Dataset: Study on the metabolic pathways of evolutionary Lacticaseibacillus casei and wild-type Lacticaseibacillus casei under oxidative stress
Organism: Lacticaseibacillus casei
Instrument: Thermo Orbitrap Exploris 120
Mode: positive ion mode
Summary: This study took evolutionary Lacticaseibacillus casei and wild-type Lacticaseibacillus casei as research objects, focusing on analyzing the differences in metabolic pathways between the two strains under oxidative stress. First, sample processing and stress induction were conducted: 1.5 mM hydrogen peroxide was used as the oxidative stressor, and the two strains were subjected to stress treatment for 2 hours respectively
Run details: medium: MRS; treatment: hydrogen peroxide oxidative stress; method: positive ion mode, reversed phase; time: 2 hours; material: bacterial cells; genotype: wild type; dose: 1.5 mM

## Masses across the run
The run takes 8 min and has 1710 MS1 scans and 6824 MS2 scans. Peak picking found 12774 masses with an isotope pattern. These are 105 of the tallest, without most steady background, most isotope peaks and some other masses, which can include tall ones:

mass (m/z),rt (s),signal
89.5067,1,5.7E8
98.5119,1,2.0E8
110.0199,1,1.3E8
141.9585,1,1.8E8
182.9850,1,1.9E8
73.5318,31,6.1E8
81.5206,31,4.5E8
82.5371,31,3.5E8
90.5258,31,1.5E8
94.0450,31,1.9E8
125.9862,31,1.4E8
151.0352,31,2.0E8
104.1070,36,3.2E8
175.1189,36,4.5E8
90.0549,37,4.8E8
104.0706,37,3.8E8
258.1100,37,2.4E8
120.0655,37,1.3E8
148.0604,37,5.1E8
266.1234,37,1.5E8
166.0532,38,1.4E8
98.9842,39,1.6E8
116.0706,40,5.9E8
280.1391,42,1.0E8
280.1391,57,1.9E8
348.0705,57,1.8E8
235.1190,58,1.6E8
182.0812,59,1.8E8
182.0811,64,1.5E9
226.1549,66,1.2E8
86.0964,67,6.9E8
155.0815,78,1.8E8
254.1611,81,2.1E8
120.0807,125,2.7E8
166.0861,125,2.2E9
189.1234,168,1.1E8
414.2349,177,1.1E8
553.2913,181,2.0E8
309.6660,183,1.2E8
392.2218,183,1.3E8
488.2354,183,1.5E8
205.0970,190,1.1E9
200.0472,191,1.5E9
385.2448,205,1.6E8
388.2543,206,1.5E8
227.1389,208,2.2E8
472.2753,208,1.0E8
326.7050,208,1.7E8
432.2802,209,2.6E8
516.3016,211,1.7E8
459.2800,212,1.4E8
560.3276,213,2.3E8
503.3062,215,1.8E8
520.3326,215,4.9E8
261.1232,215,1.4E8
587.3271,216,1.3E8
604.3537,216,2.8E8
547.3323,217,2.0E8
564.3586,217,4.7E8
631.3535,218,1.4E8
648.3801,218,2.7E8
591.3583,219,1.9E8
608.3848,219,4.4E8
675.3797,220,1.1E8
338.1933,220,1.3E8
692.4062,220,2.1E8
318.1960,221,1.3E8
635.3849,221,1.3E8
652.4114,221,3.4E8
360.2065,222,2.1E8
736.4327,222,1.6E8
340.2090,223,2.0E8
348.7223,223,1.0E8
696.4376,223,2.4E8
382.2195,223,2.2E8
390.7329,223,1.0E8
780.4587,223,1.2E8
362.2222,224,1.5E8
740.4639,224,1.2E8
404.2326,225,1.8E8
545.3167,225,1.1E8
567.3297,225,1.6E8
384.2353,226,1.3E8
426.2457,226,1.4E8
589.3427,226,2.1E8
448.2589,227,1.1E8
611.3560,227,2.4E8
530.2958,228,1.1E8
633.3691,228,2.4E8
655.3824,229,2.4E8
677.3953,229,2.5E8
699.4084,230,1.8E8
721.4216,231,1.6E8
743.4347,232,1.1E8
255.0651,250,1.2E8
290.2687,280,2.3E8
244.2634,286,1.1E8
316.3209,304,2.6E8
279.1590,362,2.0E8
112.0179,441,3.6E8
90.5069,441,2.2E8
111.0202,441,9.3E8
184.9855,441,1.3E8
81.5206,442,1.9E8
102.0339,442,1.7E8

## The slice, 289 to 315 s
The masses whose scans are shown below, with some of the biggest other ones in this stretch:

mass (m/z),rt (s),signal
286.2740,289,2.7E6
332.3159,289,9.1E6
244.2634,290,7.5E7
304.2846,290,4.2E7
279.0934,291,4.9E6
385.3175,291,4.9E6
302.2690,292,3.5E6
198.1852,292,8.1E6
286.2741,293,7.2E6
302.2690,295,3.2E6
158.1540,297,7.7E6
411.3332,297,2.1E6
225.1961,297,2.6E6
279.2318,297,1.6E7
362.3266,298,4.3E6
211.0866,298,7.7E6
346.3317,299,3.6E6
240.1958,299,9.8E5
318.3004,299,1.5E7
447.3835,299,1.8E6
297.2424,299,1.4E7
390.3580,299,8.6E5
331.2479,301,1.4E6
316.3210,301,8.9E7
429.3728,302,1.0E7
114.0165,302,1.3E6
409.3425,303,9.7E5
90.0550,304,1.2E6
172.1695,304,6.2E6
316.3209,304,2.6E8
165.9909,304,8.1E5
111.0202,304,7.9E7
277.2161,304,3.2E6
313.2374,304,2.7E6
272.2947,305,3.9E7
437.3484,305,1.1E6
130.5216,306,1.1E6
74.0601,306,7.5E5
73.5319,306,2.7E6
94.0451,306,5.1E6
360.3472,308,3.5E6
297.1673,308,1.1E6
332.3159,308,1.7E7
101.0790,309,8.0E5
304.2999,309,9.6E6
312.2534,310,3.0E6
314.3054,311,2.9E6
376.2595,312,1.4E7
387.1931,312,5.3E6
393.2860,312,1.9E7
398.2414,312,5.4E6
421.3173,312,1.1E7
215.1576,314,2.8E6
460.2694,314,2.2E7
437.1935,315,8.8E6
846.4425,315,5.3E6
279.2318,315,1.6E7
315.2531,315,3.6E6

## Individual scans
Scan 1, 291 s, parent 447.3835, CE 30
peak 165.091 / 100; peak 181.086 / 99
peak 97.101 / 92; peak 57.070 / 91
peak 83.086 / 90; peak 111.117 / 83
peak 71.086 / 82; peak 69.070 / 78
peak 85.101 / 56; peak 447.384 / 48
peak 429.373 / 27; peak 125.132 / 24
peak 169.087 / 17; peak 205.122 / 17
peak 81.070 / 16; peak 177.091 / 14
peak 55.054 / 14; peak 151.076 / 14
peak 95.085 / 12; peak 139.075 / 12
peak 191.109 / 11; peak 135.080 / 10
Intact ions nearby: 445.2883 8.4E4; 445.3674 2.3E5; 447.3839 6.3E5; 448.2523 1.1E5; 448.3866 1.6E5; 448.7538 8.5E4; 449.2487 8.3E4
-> The ion is C29H51O3+. Confidence 1.00. Class: Prenol lipids.
Fragment ions:
447.384 precursor
429.373 C29H49O2+ loss of H2O
205.122 C13H17O2+
181.086 C10H13O3+
177.091 C11H13O2+
169.087 C9H13O3+
165.091 C10H13O2+
151.076 C9H11O2+
139.075 C8H11O2+
135.080 C9H11O+
125.132 C9H17+
111.117 C8H15+
97.101 C7H13+
95.085 C7H11+
85.101 C6H13+
83.086 C6H11+
81.070 C6H9+
71.086 C5H11+
69.070 C5H9+
57.070 C4H9+
55.054 C4H7+

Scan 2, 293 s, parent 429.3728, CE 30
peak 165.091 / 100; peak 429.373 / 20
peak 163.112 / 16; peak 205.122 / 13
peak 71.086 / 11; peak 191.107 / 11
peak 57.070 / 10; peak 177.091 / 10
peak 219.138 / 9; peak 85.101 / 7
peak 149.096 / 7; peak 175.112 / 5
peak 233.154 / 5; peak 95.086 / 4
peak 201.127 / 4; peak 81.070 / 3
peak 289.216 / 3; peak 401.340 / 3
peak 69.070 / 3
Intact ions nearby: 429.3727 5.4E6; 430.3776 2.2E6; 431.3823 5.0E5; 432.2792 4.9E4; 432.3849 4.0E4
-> The ion is C29H49O2+. Confidence 0.99. Class: Prenol lipids.
Fragment ions:
429.373 precursor
233.154 C15H21O2+
219.138 C14H19O2+
205.122 C13H17O2+
191.107 C12H15O2+
177.091 C11H13O2+
175.112 C12H15O+
165.091 C10H13O2+
163.112 C11H15O+
149.096 C10H13O+
85.101 C6H13+
71.086 C5H11+
57.070 C4H9+

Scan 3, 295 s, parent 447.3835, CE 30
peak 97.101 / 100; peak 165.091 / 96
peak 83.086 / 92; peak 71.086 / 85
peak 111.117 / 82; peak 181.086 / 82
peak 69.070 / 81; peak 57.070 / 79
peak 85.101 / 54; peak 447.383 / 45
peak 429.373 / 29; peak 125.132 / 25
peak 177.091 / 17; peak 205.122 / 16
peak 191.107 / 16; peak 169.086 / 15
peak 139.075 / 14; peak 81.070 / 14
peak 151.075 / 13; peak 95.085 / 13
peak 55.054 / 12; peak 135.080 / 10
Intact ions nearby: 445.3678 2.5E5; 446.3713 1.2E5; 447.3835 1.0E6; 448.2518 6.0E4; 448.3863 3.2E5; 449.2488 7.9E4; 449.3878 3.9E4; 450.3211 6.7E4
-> Likely formula C29H50O3 ([M+H]+, ion C29H51O3+). Confidence 0.72. Class: Prenol lipids.
Fragment ions:
447.383 precursor
429.373 C29H49O2+ loss of H2O
205.122 C13H17O2+
191.107 C12H15O2+
181.086 C10H13O3+
177.091 C11H13O2+
169.086 C9H13O3+
165.091 C10H13O2+
151.075 C9H11O2+
139.075 C8H11O2+
135.080 C9H11O+
125.132 C9H17+
111.117 C8H15+
97.101 C7H13+
95.085 C7H11+
85.101 C6H13+
83.086 C6H11+
81.070 C6H9+
71.086 C5H11+
69.070 C5H9+
57.070 C4H9+
55.054 C4H7+

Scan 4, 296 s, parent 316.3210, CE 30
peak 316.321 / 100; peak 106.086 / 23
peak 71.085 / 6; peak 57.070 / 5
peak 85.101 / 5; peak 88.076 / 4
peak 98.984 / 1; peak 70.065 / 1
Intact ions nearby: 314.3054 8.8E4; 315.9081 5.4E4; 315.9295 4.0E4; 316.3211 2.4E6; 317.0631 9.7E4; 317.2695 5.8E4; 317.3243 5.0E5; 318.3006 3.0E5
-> The ion is C19H42NO2+. Confidence 1.00.
Fragment ions:
316.321 precursor
85.101 C6H13+
71.085 C5H11+
57.070 C4H9+

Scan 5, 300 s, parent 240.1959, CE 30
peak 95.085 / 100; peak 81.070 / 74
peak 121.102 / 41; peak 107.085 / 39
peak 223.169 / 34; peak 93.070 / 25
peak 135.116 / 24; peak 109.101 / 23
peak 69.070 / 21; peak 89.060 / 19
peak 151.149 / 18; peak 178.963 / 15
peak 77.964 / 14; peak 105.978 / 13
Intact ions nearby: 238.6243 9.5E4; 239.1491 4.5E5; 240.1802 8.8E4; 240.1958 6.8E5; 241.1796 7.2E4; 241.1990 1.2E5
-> Likely formula C14H22O2 ([M+NH4]+, ion C14H26NO2+). Confidence 0.94.
Structure candidates for C14H22O2 [M+NH4]+, most likely first:
C=CC(=O)OCCC1CCC2CC1C2(C)C: 0.07
C=C1C2C(CC1(C)CCOC(C)=O)C2(C)C: 0.03
other: 0.90
Fragment ions:
223.169 C14H23O2+ loss of NH3
151.149 C11H19+ loss of C3H7NO2
135.116 C10H15+
121.102 C9H13+
109.101 C8H13+
107.085 C8H11+
95.085 C7H11+
93.070 C7H9+
81.070 C6H9+
69.070 C5H9+

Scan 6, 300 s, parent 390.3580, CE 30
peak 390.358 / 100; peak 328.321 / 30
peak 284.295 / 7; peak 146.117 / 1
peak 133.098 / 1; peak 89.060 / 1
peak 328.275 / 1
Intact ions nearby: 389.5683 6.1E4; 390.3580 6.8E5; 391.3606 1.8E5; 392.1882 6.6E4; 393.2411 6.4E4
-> Tentative composition C22H48NO4+. Confidence 0.60.
Fragment ions:
390.358 precursor
328.321 C20H42NO2+ loss of C2H6O2
284.295 C18H38NO+
146.117 C7H16NO2+

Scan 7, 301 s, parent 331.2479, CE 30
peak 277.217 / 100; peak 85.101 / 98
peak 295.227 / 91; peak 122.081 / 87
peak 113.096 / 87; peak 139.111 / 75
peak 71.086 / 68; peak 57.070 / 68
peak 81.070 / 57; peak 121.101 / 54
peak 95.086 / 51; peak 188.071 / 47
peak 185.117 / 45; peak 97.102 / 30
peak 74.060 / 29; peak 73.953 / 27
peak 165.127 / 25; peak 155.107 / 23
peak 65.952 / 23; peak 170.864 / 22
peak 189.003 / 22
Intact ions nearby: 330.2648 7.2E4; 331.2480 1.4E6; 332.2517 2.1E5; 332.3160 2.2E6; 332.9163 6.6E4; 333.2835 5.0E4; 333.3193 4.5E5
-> Likely formula C18H34O5 ([M+H]+, ion C18H35O5+). Confidence 0.93. Class: Fatty Acyls.
Fragment ions:
295.227 C18H31O3+ loss of 2 H2O
277.217 C18H29O2+ loss of 3 H2O
185.117 C10H17O3+
165.127 C11H17O+
155.107 C9H15O2+
139.111 C9H15O+
121.101 C9H13+
113.096 C7H13O+
97.102 C7H13+
95.086 C7H11+
85.101 C6H13+
81.070 C6H9+
71.086 C5H11+
57.070 C4H9+

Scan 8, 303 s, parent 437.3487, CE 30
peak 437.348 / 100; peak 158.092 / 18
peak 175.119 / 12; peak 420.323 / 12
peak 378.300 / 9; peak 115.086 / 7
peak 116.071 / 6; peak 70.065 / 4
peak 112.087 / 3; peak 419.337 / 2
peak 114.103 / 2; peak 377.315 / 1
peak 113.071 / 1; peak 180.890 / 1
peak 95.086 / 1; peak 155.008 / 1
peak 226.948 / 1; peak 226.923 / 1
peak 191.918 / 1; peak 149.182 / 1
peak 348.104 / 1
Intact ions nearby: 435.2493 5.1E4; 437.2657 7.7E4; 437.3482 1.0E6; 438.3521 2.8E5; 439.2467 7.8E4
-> Likely formula C24H44N4O3 ([M+H]+, ion C24H45N4O3+). Confidence 0.96. Class: Carboxylic acids and derivatives.
Fragment ions:
437.348 precursor
419.337 C24H43N4O2+ loss of H2O
378.300 C23H40NO3+ loss of CH5N3
175.119 C6H15N4O2+
158.092 C6H12N3O2+
116.071 C5H10NO2+
115.086 C5H11N2O+
114.103 C5H12N3+
113.071 C5H9N2O+
112.087 C5H10N3+
95.086 C7H11+
70.065 C4H8N+

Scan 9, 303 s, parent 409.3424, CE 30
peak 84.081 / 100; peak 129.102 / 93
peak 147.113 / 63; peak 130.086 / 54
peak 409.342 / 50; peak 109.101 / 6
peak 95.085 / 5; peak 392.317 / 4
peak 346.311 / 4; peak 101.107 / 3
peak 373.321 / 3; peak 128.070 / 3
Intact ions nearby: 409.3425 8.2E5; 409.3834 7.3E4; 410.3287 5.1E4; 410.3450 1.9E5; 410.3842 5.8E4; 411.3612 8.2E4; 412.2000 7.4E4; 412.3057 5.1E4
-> Likely formula C24H44N2O3 ([M+H]+, ion C24H45N2O3+). Confidence 0.98. Class: Carboxylic acids and derivatives.
Fragment ions:
409.342 precursor
392.317 C24H42NO3+ loss of NH3
147.113 C6H15N2O2+
130.086 C6H12NO2+
129.102 C6H13N2O+
109.101 C8H13+
95.085 C7H11+
84.081 C5H10N+

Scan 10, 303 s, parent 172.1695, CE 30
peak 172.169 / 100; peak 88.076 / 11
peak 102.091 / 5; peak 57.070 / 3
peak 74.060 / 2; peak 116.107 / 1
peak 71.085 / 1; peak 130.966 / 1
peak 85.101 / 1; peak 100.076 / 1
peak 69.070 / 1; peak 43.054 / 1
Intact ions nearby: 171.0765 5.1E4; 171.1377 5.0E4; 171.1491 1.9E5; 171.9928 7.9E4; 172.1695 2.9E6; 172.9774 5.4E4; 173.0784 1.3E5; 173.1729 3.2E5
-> [M+H]+ of C10H21NO, probably Decanamide, CCCCCCCCCC(N)=O. Confidence 0.74. Class: Fatty Acyls.
Structure candidates for C10H21NO [M+H]+, most likely first:
Decanamide, CCCCCCCCCC(N)=O: 0.74
other: 0.26
Fragment ions:
172.169 precursor
116.107 C6H14NO+ loss of C4H8
102.091 C5H12NO+ loss of C5H10
100.076 C5H10NO+ loss of C5H12
88.076 C4H10NO+ loss of C6H12
85.101 C6H13+ loss of C4H9NO
74.060 C3H8NO+ loss of C7H14
71.085 C5H11+
69.070 C5H9+
57.070 C4H9+
43.054 C3H7+

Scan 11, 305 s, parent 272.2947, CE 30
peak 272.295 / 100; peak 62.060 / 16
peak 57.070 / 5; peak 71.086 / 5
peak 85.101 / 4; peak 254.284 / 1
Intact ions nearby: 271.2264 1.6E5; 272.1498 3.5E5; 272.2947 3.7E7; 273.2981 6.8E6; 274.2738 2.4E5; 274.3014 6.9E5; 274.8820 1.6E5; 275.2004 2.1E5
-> Likely formula C17H37NO ([M+H]+, ion C17H38NO+). Confidence 0.99.
Structure candidates for C17H37NO [M+H]+, most likely first:
CCCCCCCCCCCCCC(C)NCCO (in silico): 0.12
2-pentadecoxyethanamine, CCCCCCCCCCCCCCCOCCN: 0.10
other: 0.78
Fragment ions:
272.295 precursor
254.284 C17H36N+ loss of H2O
85.101 C6H13+
71.086 C5H11+
62.060 C2H8NO+
57.070 C4H9+

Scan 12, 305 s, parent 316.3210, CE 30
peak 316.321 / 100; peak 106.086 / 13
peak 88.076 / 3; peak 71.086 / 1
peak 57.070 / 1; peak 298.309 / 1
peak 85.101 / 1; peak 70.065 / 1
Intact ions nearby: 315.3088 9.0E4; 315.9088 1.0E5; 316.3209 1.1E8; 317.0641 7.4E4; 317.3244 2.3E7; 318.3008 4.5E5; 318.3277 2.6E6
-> The ion is C19H42NO2+. Confidence 1.00.
Fragment ions:
316.321 precursor
85.101 C6H13+
71.086 C5H11+
57.070 C4H9+

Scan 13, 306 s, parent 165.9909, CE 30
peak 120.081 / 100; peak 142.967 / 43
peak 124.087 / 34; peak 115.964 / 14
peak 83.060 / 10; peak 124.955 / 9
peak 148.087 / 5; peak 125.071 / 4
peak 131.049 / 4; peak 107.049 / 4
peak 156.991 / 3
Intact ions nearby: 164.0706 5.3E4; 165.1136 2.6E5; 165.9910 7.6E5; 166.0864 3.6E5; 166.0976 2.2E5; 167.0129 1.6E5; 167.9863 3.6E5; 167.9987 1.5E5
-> No annotation.

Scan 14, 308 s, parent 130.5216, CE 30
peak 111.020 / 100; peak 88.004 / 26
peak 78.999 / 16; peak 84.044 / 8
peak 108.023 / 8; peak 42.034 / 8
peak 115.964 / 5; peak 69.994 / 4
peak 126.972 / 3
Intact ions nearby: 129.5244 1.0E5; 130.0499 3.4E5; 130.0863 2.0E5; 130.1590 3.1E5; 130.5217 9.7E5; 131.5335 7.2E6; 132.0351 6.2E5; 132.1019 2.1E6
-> No confident match or formula. The spectrum may be mixed.

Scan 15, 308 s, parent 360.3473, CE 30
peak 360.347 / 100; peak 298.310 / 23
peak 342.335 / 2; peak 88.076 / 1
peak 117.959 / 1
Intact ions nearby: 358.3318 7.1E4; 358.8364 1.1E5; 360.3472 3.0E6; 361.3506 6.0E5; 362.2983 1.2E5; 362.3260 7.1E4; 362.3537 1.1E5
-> Likely formula C21H45NO3 ([M+H]+, ion C21H46NO3+). Confidence 0.88.
Structure candidates for C21H45NO3 [M+H]+, most likely first:
CCCCCCCCCCCCCCCN(CCO)CCOCCO (in silico): 0.21
other: 0.79
Fragment ions:
360.347 precursor
298.310 C19H40NO+ loss of C2H6O2
88.076 C4H10NO+

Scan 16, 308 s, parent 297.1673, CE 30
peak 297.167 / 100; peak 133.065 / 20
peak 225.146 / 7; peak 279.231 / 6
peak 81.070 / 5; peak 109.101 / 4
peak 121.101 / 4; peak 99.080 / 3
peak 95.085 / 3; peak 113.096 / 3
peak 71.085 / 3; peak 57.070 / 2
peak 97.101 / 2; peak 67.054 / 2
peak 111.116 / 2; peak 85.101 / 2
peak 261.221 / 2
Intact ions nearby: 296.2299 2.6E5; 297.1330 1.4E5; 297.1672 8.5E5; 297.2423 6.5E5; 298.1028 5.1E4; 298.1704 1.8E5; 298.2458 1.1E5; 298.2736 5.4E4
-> Tentative composition C14H26NaO5+. Confidence 0.51.
Fragment ions:
297.167 precursor
225.146 C11H22NaO3+ loss of C3H4O2
133.065 C9H9O+
121.101 C9H13+
113.096 C7H13O+
111.116 C8H15+
109.101 C8H13+
99.080 C6H11O+
97.101 C7H13+
95.085 C7H11+
85.101 C6H13+
81.070 C6H9+
71.085 C5H11+
67.054 C5H7+
57.070 C4H9+

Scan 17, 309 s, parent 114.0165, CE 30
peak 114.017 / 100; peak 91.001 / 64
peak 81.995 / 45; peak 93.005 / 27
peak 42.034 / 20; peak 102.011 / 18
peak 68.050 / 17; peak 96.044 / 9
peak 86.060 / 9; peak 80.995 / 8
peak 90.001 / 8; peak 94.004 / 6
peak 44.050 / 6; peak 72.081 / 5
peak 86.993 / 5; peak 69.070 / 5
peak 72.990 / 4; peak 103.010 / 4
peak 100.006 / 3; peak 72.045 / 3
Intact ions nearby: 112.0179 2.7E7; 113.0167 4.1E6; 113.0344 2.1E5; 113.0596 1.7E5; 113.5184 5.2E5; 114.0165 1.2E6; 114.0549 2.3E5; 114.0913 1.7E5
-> Small ions: 42.034 C2H4N+.

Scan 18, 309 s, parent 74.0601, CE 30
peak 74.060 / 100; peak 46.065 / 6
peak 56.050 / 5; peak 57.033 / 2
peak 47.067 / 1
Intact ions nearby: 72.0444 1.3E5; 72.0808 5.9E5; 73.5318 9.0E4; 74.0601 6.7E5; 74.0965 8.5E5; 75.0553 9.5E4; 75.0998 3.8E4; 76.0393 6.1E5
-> The ion is C3H8NO+. May be an in-source fragment. Confidence 1.00. The spectrum may be mixed.
Fragment ions:
74.060 precursor
57.033 C3H5O+ loss of NH3
56.050 C3H6N+ loss of H2O
46.065 C2H8N+ loss of CO

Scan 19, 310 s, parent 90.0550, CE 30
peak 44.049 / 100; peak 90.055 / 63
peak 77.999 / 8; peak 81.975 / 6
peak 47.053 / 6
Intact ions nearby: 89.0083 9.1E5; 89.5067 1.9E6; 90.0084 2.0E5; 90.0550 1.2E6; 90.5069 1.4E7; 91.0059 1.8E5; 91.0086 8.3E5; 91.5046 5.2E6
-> Likely formula C3H7NO2 ([M+H]+, ion C3H8NO2+). Confidence 0.76. The spectrum may be mixed.
Structure candidates for C3H7NO2 [M+H]+, most likely first:
Alanine, CC(N)C(=O)O: 0.27
Sarcosine, CNCC(=O)O: 0.03
other: 0.70
Fragment ions:
90.055 precursor
44.049 C2H6N+ loss of CH2O2

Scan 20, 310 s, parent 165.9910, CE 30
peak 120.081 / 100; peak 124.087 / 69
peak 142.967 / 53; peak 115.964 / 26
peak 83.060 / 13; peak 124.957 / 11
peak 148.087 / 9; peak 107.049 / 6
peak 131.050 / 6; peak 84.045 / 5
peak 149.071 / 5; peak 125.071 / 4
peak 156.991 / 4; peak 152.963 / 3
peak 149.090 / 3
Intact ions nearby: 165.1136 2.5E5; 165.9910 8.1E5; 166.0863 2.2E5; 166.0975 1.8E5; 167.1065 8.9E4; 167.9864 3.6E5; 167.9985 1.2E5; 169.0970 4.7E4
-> Unknown.

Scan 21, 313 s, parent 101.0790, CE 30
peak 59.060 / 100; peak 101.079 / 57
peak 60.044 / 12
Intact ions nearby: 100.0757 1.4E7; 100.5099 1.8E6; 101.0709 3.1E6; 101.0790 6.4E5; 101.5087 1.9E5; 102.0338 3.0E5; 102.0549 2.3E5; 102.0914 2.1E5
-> Unknown. The spectrum may be mixed.

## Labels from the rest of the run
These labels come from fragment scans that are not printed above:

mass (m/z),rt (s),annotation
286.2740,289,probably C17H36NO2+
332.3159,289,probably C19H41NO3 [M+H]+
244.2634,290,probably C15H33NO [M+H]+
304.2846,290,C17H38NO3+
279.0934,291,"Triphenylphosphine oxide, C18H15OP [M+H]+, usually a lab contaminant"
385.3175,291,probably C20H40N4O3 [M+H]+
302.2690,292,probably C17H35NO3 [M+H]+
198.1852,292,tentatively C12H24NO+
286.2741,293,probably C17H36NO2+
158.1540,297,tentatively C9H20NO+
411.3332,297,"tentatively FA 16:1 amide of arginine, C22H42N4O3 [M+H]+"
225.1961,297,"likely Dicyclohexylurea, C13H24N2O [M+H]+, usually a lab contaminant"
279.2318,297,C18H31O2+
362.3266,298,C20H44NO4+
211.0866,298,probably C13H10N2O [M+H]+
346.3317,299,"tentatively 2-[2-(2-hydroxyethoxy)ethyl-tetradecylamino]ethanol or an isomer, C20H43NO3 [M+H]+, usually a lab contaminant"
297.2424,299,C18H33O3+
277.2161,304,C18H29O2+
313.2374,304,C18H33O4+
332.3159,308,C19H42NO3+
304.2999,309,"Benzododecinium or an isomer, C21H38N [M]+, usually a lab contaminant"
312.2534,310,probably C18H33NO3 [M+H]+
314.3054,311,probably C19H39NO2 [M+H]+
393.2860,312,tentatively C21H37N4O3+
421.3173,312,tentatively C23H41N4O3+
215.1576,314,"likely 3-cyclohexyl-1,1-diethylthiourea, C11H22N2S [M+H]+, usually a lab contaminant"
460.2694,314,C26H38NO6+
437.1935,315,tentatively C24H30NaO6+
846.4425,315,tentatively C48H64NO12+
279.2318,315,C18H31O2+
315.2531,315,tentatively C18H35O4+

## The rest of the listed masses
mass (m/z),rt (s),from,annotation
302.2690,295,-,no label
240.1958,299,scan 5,probably C14H22O2 [M+NH4]+
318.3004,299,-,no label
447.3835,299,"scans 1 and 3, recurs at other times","probably C29H50O3 [M+H]+ (perhaps background, or a peak's tail)"
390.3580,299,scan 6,tentatively C22H48NO4+
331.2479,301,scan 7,probably C18H34O5 [M+H]+
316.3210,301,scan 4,C19H42NO2+
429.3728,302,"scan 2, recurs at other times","C29H49O2+ (perhaps background, or a peak's tail)"
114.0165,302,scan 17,no label
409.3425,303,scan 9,probably C24H44N2O3 [M+H]+
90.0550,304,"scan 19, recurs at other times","probably C3H7NO2 [M+H]+ (the spectrum may be mixed) (perhaps background, or a peak's tail)"
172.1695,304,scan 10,"likely Decanamide, C10H21NO [M+H]+"
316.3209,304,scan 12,C19H42NO2+
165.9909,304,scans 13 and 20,no label
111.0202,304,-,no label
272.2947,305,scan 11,probably C17H37NO [M+H]+
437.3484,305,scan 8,probably C24H44N4O3 [M+H]+
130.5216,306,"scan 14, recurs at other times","no label (perhaps background, or a peak's tail)"
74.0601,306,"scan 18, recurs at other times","C3H8NO+ (the spectrum may be mixed) (perhaps background, or a peak's tail)"
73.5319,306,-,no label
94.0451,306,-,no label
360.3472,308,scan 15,probably C21H45NO3 [M+H]+
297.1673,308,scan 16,tentatively C14H26NaO5+
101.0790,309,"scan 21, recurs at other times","no label (perhaps background, or a peak's tail)"
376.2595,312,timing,probably [M+H]+ of the molecule that gives 393.2860 (tentatively C21H33N3O3)
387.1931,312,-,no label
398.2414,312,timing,probably [M+Na]+ of the molecule that gives 393.2860 (tentatively C21H33N3O3)

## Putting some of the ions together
- At 312 s, 3 masses probably come from one molecule, C21H33N3O3: 393.2860 [M+NH4]+, 376.2595 [M+H]+ and 398.2414 [M+Na]+.